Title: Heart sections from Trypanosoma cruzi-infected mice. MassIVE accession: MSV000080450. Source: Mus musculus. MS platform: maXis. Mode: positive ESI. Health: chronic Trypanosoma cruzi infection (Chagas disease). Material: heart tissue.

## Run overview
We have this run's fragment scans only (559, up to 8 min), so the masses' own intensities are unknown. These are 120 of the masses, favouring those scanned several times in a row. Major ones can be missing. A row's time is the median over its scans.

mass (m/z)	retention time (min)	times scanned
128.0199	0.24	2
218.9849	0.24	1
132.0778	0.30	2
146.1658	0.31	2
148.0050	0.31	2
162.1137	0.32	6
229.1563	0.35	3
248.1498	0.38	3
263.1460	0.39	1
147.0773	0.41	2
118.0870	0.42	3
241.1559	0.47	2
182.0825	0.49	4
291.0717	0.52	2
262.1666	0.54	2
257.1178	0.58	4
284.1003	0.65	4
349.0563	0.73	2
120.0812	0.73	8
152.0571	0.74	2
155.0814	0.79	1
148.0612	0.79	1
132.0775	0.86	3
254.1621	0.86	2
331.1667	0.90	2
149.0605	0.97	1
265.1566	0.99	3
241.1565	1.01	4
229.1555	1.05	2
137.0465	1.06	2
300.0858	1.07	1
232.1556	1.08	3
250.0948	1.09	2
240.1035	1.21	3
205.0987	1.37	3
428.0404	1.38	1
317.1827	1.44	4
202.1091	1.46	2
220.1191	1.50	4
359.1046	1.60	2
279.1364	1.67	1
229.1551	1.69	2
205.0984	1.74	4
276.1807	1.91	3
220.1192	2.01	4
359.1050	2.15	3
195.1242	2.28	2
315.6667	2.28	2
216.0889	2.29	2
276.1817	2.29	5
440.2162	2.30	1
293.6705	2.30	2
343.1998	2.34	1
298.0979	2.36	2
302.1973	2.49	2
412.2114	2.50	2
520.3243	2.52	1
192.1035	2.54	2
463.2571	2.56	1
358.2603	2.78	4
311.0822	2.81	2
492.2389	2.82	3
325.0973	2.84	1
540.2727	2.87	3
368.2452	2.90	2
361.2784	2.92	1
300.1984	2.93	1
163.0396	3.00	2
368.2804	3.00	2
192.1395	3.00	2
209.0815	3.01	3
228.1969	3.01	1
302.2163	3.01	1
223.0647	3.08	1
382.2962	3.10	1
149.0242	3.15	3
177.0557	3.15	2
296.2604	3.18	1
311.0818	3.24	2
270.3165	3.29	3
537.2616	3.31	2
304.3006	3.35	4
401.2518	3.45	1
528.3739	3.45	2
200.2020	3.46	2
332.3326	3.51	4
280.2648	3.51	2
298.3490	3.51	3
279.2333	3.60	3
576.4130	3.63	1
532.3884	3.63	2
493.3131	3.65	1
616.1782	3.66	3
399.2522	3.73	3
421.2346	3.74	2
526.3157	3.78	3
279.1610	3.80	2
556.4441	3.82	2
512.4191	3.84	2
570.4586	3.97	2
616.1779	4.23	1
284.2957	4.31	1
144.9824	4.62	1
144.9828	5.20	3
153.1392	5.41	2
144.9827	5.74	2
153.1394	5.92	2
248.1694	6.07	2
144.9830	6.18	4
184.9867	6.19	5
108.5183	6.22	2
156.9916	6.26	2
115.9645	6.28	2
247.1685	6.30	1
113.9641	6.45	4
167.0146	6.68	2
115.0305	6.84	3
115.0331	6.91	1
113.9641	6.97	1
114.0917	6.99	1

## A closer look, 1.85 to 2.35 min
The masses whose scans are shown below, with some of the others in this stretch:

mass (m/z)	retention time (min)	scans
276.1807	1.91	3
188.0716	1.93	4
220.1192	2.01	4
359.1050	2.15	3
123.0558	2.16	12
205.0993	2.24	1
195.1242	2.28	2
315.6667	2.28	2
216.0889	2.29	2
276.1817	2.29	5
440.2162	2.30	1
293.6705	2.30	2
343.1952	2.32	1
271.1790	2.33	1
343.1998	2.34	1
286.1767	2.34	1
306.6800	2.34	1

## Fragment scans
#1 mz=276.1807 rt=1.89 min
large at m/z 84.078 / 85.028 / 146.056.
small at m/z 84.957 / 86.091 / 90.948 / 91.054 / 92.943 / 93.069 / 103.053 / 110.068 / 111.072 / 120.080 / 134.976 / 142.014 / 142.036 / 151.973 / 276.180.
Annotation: Ion formula probably C13H26NO5+. A better scan would help confirm this.

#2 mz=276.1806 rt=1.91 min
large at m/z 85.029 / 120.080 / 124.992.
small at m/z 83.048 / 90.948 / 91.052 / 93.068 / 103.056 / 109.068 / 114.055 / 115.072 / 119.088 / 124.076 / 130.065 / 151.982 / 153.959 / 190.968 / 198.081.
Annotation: Ion formula probably C13H26NO5+. A better scan would help confirm this. (p = 0.73).
Peaks:
- 85.029 C4H5O2+
- 114.055 C5H8NO2+
- 120.080 C8H10N+
- 124.076 C7H10NO+
- 130.065 C9H8N+

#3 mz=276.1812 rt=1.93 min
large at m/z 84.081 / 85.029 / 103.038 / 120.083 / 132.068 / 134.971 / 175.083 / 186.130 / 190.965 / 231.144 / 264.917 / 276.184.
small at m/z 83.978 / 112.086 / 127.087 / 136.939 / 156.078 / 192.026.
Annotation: Ion formula probably C13H26NO5+. A better scan would help confirm this. Much of the strong signal is not assigned to this ion.

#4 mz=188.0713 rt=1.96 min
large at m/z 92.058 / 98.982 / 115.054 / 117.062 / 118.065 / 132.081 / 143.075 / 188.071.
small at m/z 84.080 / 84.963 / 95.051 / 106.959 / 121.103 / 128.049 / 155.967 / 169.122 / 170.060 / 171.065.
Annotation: Composition C11H10NO2+; not identified further. (p = 1.00).
Peaks:
- 95.051 C6H7O+ (loss of C5H3NO)
- 115.054 C9H7+ (loss of C2H3NO2)
- 118.065 C8H8N+ (loss of C3H2O2)
- 128.049 C9H6N+ (loss of C2H4O2)
- 132.081 C9H10N+ (loss of C2O2)
- 170.060 C11H8NO+ (loss of H2O)
- 188.071 C11H10NO2+ precursor

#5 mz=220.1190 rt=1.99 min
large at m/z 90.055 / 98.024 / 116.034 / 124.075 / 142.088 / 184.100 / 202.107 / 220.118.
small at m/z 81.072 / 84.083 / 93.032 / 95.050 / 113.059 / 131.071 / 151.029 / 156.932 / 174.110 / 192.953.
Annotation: [M+H]+ of C9H17NO5; a weak lead is pantothenic acid, CC(C)(CO)C(O)C(=O)NCCC(=O)O or something close to it. (p = 0.61).
Candidates for C9H17NO5 [M+H]+, with the chance of each:
- 0.43 pantothenic acid, CC(C)(CO)C(O)C(=O)NCCC(=O)O
- 0.09 3-[(2,4-dihydroxy-4-methylpentanoyl)amino]propanoic acid, CC(C)(O)CC(O)C(=O)NCCC(=O)O
- 0.06 3-[(2,5-dihydroxy-4-methylpentanoyl)amino]propanoic acid, CC(CO)CC(O)C(=O)NCCC(=O)O
- 0.04 3-[(3,5-dihydroxy-3-methylpentanoyl)amino]propanoic acid, CC(O)(CCO)CC(=O)NCCC(=O)O
- 0.38 something else
Peaks:
- 90.055 C3H8NO2+
- 93.032 C6H5O+
- 95.050 C6H7O+
- 98.024 C4H4NO2+
- 113.059 C6H9O2+
- 116.034 C4H6NO3+
- 124.075 C7H10NO+
- 131.071 C6H11O3+ (loss of C3H7NO2)
- 202.107 C9H16NO4+ (loss of H2O)
- 220.118 C9H18NO5+ precursor

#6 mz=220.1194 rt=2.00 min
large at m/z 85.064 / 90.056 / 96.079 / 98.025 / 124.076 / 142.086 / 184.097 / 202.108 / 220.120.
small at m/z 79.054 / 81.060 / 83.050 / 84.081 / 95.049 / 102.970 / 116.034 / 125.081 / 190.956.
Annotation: Tentative: pantothenic acid (C9H17NO5, [M+H]+), OCC(C)(C)C(O)C(=O)NCCC(=O)O, or a close isomer. Compound class: Organic oxygen compounds / Organooxygen compounds.
Peaks:
- 85.064 C5H9O+
- 90.056 C3H8NO2+
- 95.049 C6H7O+
- 98.025 C4H4NO2+
- 116.034 C4H6NO3+
- 124.076 C7H10NO+
- 142.086 C7H12NO2+ (loss of C2H6O3)
- 184.097 C9H14NO3+ (loss of 2 H2O)
- 202.108 C9H16NO4+ (loss of H2O)
- 220.120 C9H18NO5+ precursor

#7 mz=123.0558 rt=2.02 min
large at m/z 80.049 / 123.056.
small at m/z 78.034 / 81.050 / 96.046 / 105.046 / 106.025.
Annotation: Best structure, with high confidence: Nicotinamide, NC(=O)c1cccnc1 (C6H6N2O, [M+H]+). (p = 0.91). Class: Pyridines and derivatives.
Candidates for C6H6N2O [M+H]+, with the chance of each:
- 0.91 Nicotinamide, NC(=O)c1cccnc1
- 0.09 something else
Peaks:
- 78.034 C5H4N+ (loss of CH3NO)
- 80.049 C5H6N+ (loss of HNCO)
- 96.046 C5H6NO+ (loss of HCN)
- 105.046 C6H5N2+ (loss of H2O)
- 123.056 C6H7N2O+ precursor

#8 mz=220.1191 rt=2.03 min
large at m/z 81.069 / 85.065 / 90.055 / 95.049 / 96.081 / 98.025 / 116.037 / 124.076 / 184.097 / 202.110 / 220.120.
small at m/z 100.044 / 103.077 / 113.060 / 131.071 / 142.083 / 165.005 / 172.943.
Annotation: [M+H]+ of C9H17NO5. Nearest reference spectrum pantothenic acid, CC(C)(CO)C(O)C(=O)NCCC(=O)O; the fit is partial, so an isomer is as likely. Belongs to Organic oxygen compounds > Organooxygen compounds.
Peaks:
- 85.065 C5H9O+
- 90.055 C3H8NO2+
- 95.049 C6H7O+
- 98.025 C4H4NO2+
- 124.076 C7H10NO+
- 184.097 C9H14NO3+ (loss of 2 H2O)
- 220.120 C9H18NO5+ precursor

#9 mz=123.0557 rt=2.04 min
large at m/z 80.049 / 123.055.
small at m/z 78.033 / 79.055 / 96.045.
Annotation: [M+H]+ of C6H6N2O, probably Nicotinamide, NC(=O)c1cccnc1. (p = 0.89). Class: Pyridines and derivatives.
Candidates for C6H6N2O [M+H]+, with the chance of each:
- 0.89 Nicotinamide, NC(=O)c1cccnc1
- 0.11 something else
Peaks:
- 78.033 C5H4N+ (loss of CH3NO)
- 80.049 C5H6N+ (loss of HNCO)
- 96.045 C5H6NO+ (loss of HCN)
- 123.055 C6H7N2O+ precursor

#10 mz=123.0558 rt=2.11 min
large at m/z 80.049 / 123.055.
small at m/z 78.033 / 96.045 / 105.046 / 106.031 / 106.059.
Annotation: [M+H]+ of C6H6N2O, probably Nicotinamide, NC(=O)c1cccnc1. (p = 0.90). Class: Pyridines and derivatives.
Candidates for C6H6N2O [M+H]+, with the chance of each:
- 0.90 Nicotinamide, NC(=O)c1cccnc1
- 0.10 something else
Peaks:
- 78.033 C5H4N+ (loss of CH3NO)
- 80.049 C5H6N+ (loss of HNCO)
- 96.045 C5H6NO+ (loss of HCN)
- 105.046 C6H5N2+ (loss of H2O)
- 123.055 C6H7N2O+ precursor

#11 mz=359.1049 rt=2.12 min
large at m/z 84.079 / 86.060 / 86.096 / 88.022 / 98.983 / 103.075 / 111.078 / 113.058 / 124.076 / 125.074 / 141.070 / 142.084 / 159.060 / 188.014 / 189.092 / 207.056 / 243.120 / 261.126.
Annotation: Ion C11H24N2O7PS+, likely [M+H]+ of C11H23N2O7PS; structure open. (p = 0.89).
Candidates for C11H23N2O7PS [M+H]+, with the chance of each:
- 0.47 Phosphopantetheine, CC(C)(COP(=O)(O)O)C(O)C(=O)NCCC(=O)NCCS
- 0.53 something else
Peaks:
- 86.060 C4H8NO+
- 86.096 C5H12N+
- 88.022 C3H6NS+
- 98.983 H4O4P+
- 103.075 C5H11O2+
- 124.076 C7H10NO+
- 141.070 C11H9+
- 159.060 C6H11N2OS+
- 188.014 C3H11NO4PS+
- 261.126 C11H21N2O3S+ (loss of H3PO4)

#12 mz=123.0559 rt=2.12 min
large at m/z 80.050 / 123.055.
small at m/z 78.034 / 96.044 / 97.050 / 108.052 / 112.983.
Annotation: [M+H]+ of C6H6N2O, probably Nicotinamide, NC(=O)c1cccnc1. (p = 0.90). Class: Pyridines and derivatives.
Candidates for C6H6N2O [M+H]+, with the chance of each:
- 0.90 Nicotinamide, NC(=O)c1cccnc1
- 0.10 something else
Peaks:
- 78.034 C5H4N+ (loss of CH3NO)
- 80.050 C5H6N+ (loss of HNCO)
- 96.044 C5H6NO+ (loss of HCN)
- 123.055 C6H7N2O+ precursor

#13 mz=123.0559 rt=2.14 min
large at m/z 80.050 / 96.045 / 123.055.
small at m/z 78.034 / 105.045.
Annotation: Best structure, with high confidence: Nicotinamide, NC(=O)c1cccnc1 (C6H6N2O, [M+H]+). (p = 0.90). Class: Pyridines and derivatives.
Candidates for C6H6N2O [M+H]+, with the chance of each:
- 0.90 Nicotinamide, NC(=O)c1cccnc1
- 0.10 something else
Peaks:
- 78.034 C5H4N+ (loss of CH3NO)
- 80.050 C5H6N+ (loss of HNCO)
- 96.045 C5H6NO+ (loss of HCN)
- 105.045 C6H5N2+ (loss of H2O)
- 123.055 C6H7N2O+ precursor

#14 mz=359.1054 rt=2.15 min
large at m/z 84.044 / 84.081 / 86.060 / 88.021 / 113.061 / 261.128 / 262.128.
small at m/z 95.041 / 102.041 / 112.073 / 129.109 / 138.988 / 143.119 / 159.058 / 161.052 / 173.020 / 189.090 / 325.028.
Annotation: Ion formula probably C11H24N2O7PS+. (p = 0.66).
Candidates for C11H23N2O7PS [M+H]+, with the chance of each:
- 0.47 Phosphopantetheine, CC(C)(COP(=O)(O)O)C(O)C(=O)NCCC(=O)NCCS
- 0.53 something else
Peaks:
- 84.044 C4H6NO+
- 84.081 C5H10N+
- 86.060 C4H8NO+
- 88.021 C3H6NS+
- 113.061 C6H9O2+
- 143.119 C7H15N2O+
- 261.128 C11H21N2O3S+ (loss of H3PO4)

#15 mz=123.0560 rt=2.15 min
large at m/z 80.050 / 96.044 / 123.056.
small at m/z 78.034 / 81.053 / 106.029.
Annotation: Best structure, with high confidence: Nicotinamide, NC(=O)c1cccnc1 (C6H6N2O, [M+H]+). (p = 0.90). Class: Pyridines and derivatives.
Candidates for C6H6N2O [M+H]+, with the chance of each:
- 0.90 Nicotinamide, NC(=O)c1cccnc1
- 0.10 something else
Peaks:
- 78.034 C5H4N+ (loss of CH3NO)
- 80.050 C5H6N+ (loss of HNCO)
- 96.044 C5H6NO+ (loss of HCN)
- 106.029 C6H4NO+ (loss of NH3)
- 123.056 C6H7N2O+ precursor

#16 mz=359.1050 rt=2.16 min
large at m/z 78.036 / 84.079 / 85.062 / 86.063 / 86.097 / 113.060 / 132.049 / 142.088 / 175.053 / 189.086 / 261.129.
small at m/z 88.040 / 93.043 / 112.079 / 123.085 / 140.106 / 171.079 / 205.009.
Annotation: Ion C11H24N2O7PS+, likely [M+H]+ of C11H23N2O7PS; structure open. (p = 0.89).
Candidates for C11H23N2O7PS [M+H]+, with the chance of each:
- 0.47 Phosphopantetheine, CC(C)(COP(=O)(O)O)C(O)C(=O)NCCC(=O)NCCS
- 0.05 CC(C)(CO)C(OP(=O)(O)O)C(=O)NCCC(=O)NCCS
- 0.04 4'-Phosphopantetheine, CC(C)(COO[PH](=O)O)C(O)C(=O)NCCC(=O)NCCS
- 0.44 something else
Peaks:
- 78.036 C2H8NS+
- 86.097 C5H12N+
- 88.040 C3H6NO2+
- 113.060 C6H9O2+
- 132.049 C5H10NOS+
- 140.106 C8H14NO+
- 142.088 C7H12NO2+
- 171.079 C5H16O4P+
- 261.129 C11H21N2O3S+ (loss of H3PO4)

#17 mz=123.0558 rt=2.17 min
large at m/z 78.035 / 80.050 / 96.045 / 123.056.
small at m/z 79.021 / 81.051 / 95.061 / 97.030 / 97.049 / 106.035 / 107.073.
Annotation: [M+H]+ of C6H6N2O, probably Nicotinamide, NC(=O)c1cccnc1. (p = 0.89). Class: Pyridines and derivatives.
Candidates for C6H6N2O [M+H]+, with the chance of each:
- 0.89 Nicotinamide, NC(=O)c1cccnc1
- 0.11 something else
Peaks:
- 78.035 C5H4N+ (loss of CH3NO)
- 80.050 C5H6N+ (loss of HNCO)
- 95.061 C5H7N2+ (loss of CO)
- 96.045 C5H6NO+ (loss of HCN)
- 123.056 C6H7N2O+ precursor

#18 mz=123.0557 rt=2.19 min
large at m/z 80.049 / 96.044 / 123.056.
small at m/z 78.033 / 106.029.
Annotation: Best structure, with high confidence: Nicotinamide, NC(=O)c1cccnc1 (C6H6N2O, [M+H]+). (p = 0.90). Class: Pyridines and derivatives.
Candidates for C6H6N2O [M+H]+, with the chance of each:
- 0.90 Nicotinamide, NC(=O)c1cccnc1
- 0.10 something else
Peaks:
- 78.033 C5H4N+ (loss of CH3NO)
- 80.049 C5H6N+ (loss of HNCO)
- 96.044 C5H6NO+ (loss of HCN)
- 106.029 C6H4NO+ (loss of NH3)
- 123.056 C6H7N2O+ precursor

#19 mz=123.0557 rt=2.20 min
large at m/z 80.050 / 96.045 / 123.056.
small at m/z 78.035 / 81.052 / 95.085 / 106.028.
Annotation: [M+H]+ of C6H6N2O, probably Nicotinamide, NC(=O)c1cccnc1. (p = 0.90). Class: Pyridines and derivatives.
Candidates for C6H6N2O [M+H]+, with the chance of each:
- 0.90 Nicotinamide, NC(=O)c1cccnc1
- 0.10 something else
Peaks:
- 78.035 C5H4N+ (loss of CH3NO)
- 80.050 C5H6N+ (loss of HNCO)
- 96.045 C5H6NO+ (loss of HCN)
- 106.028 C6H4NO+ (loss of NH3)
- 123.056 C6H7N2O+ precursor

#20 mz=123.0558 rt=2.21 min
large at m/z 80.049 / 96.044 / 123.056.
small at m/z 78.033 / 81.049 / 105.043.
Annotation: [M+H]+ of C6H6N2O, probably Nicotinamide, NC(=O)c1cccnc1. (p = 0.89). Class: Pyridines and derivatives.
Candidates for C6H6N2O [M+H]+, with the chance of each:
- 0.89 Nicotinamide, NC(=O)c1cccnc1
- 0.11 something else
Peaks:
- 78.033 C5H4N+ (loss of CH3NO)
- 80.049 C5H6N+ (loss of HNCO)
- 96.044 C5H6NO+ (loss of HCN)
- 123.056 C6H7N2O+ precursor

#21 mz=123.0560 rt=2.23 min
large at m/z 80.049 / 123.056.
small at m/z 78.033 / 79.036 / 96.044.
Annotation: [M+H]+ of C6H6N2O, probably Nicotinamide, NC(=O)c1cccnc1. (p = 0.90). Class: Pyridines and derivatives.
Candidates for C6H6N2O [M+H]+, with the chance of each:
- 0.90 Nicotinamide, NC(=O)c1cccnc1
- 0.10 something else
Peaks:
- 78.033 C5H4N+ (loss of CH3NO)
- 80.049 C5H6N+ (loss of HNCO)
- 96.044 C5H6NO+ (loss of HCN)
- 123.056 C6H7N2O+ precursor

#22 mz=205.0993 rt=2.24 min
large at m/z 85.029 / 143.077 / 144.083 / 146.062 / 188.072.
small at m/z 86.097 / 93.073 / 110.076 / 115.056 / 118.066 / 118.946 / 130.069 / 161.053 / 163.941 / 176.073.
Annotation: Ion C11H13N2O2+, likely [M+H]+ of C11H12N2O2; structure open. (p = 0.76).
Candidates for C11H12N2O2 [M+H]+, with the chance of each:
- 0.39 Tryptophan, NC(Cc1c[nH]c2ccccc12)C(=O)O
- 0.61 something else
Peaks:
- 85.029 C4H5O2+
- 115.056 C9H7+ (loss of C2H6N2O2)
- 118.066 C8H8N+ (loss of C3H5NO2)
- 144.083 C10H10N+ (loss of CH3NO2)
- 146.062 C9H8NO+ (loss of C2H5NO)
- 188.072 C11H10NO2+ (loss of NH3)

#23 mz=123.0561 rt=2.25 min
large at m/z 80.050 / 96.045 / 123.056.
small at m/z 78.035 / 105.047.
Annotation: Best structure, with high confidence: Nicotinamide, NC(=O)c1cccnc1 (C6H6N2O, [M+H]+). (p = 0.90). Class: Pyridines and derivatives.
Candidates for C6H6N2O [M+H]+, with the chance of each:
- 0.90 Nicotinamide, NC(=O)c1cccnc1
- 0.10 something else
Peaks:
- 78.035 C5H4N+ (loss of CH3NO)
- 80.050 C5H6N+ (loss of HNCO)
- 96.045 C5H6NO+ (loss of HCN)
- 123.056 C6H7N2O+ precursor

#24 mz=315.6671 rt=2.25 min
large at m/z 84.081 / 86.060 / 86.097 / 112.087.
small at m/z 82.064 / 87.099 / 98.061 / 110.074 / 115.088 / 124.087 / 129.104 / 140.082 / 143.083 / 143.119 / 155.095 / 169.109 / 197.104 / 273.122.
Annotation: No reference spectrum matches. Formula: undetermined. Small ions: 115.088 C5H11N2O+, 86.097 C5H12N+, 86.060 C4H8NO+, 84.081 C5H10N+. Often a marker: 86.097 (leucine or isoleucine immonium), 84.081 (lysine or pipecolate immonium); isomers are possible.

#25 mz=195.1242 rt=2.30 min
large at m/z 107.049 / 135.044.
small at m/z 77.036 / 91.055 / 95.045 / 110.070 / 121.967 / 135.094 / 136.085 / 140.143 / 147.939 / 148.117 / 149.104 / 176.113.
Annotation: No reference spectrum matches. Candidate ion formulas, none certain: C9H15N4O+, score 0.13. Small ions: 140.143 C9H18N+.

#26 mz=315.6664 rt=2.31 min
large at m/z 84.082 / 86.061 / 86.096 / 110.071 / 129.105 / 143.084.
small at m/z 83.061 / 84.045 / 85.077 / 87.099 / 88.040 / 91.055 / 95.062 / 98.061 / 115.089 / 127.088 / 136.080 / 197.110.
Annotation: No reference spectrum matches. Formula: undetermined. Small ions: 95.062 C5H7N2+, 91.055 C7H7+, 88.040 C3H6NO2+, 86.096 C5H12N+, 86.061 C4H8NO+, 85.077 C4H9N2+, 84.082 C5H10N+, 84.045 C4H6NO+, 83.061 C4H7N2+. Often a marker: 86.096 (leucine or isoleucine immonium), 84.082 (lysine or pipecolate immonium); isomers are possible.

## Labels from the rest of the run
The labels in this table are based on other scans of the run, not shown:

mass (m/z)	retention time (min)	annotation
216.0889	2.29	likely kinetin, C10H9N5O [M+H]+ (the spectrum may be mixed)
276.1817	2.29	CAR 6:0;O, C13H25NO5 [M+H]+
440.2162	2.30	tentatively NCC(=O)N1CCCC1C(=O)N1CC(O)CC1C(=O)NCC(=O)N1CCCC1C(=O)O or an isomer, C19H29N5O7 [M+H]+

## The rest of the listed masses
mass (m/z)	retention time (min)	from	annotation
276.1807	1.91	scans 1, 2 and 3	tentatively C13H26NO5+
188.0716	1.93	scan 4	C11H10NO2+
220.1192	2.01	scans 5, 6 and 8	tentatively pantothenic acid or an isomer, C9H17NO5 [M+H]+
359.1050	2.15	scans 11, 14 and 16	probably C11H23N2O7PS [M+H]+
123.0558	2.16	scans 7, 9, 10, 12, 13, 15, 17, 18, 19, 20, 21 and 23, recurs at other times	Nicotinamide, C6H6N2O [M+H]+ (perhaps background, or a peak's tail)
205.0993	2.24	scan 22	probably C11H12N2O2 [M+H]+
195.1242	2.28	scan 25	unknown
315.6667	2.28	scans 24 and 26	unknown
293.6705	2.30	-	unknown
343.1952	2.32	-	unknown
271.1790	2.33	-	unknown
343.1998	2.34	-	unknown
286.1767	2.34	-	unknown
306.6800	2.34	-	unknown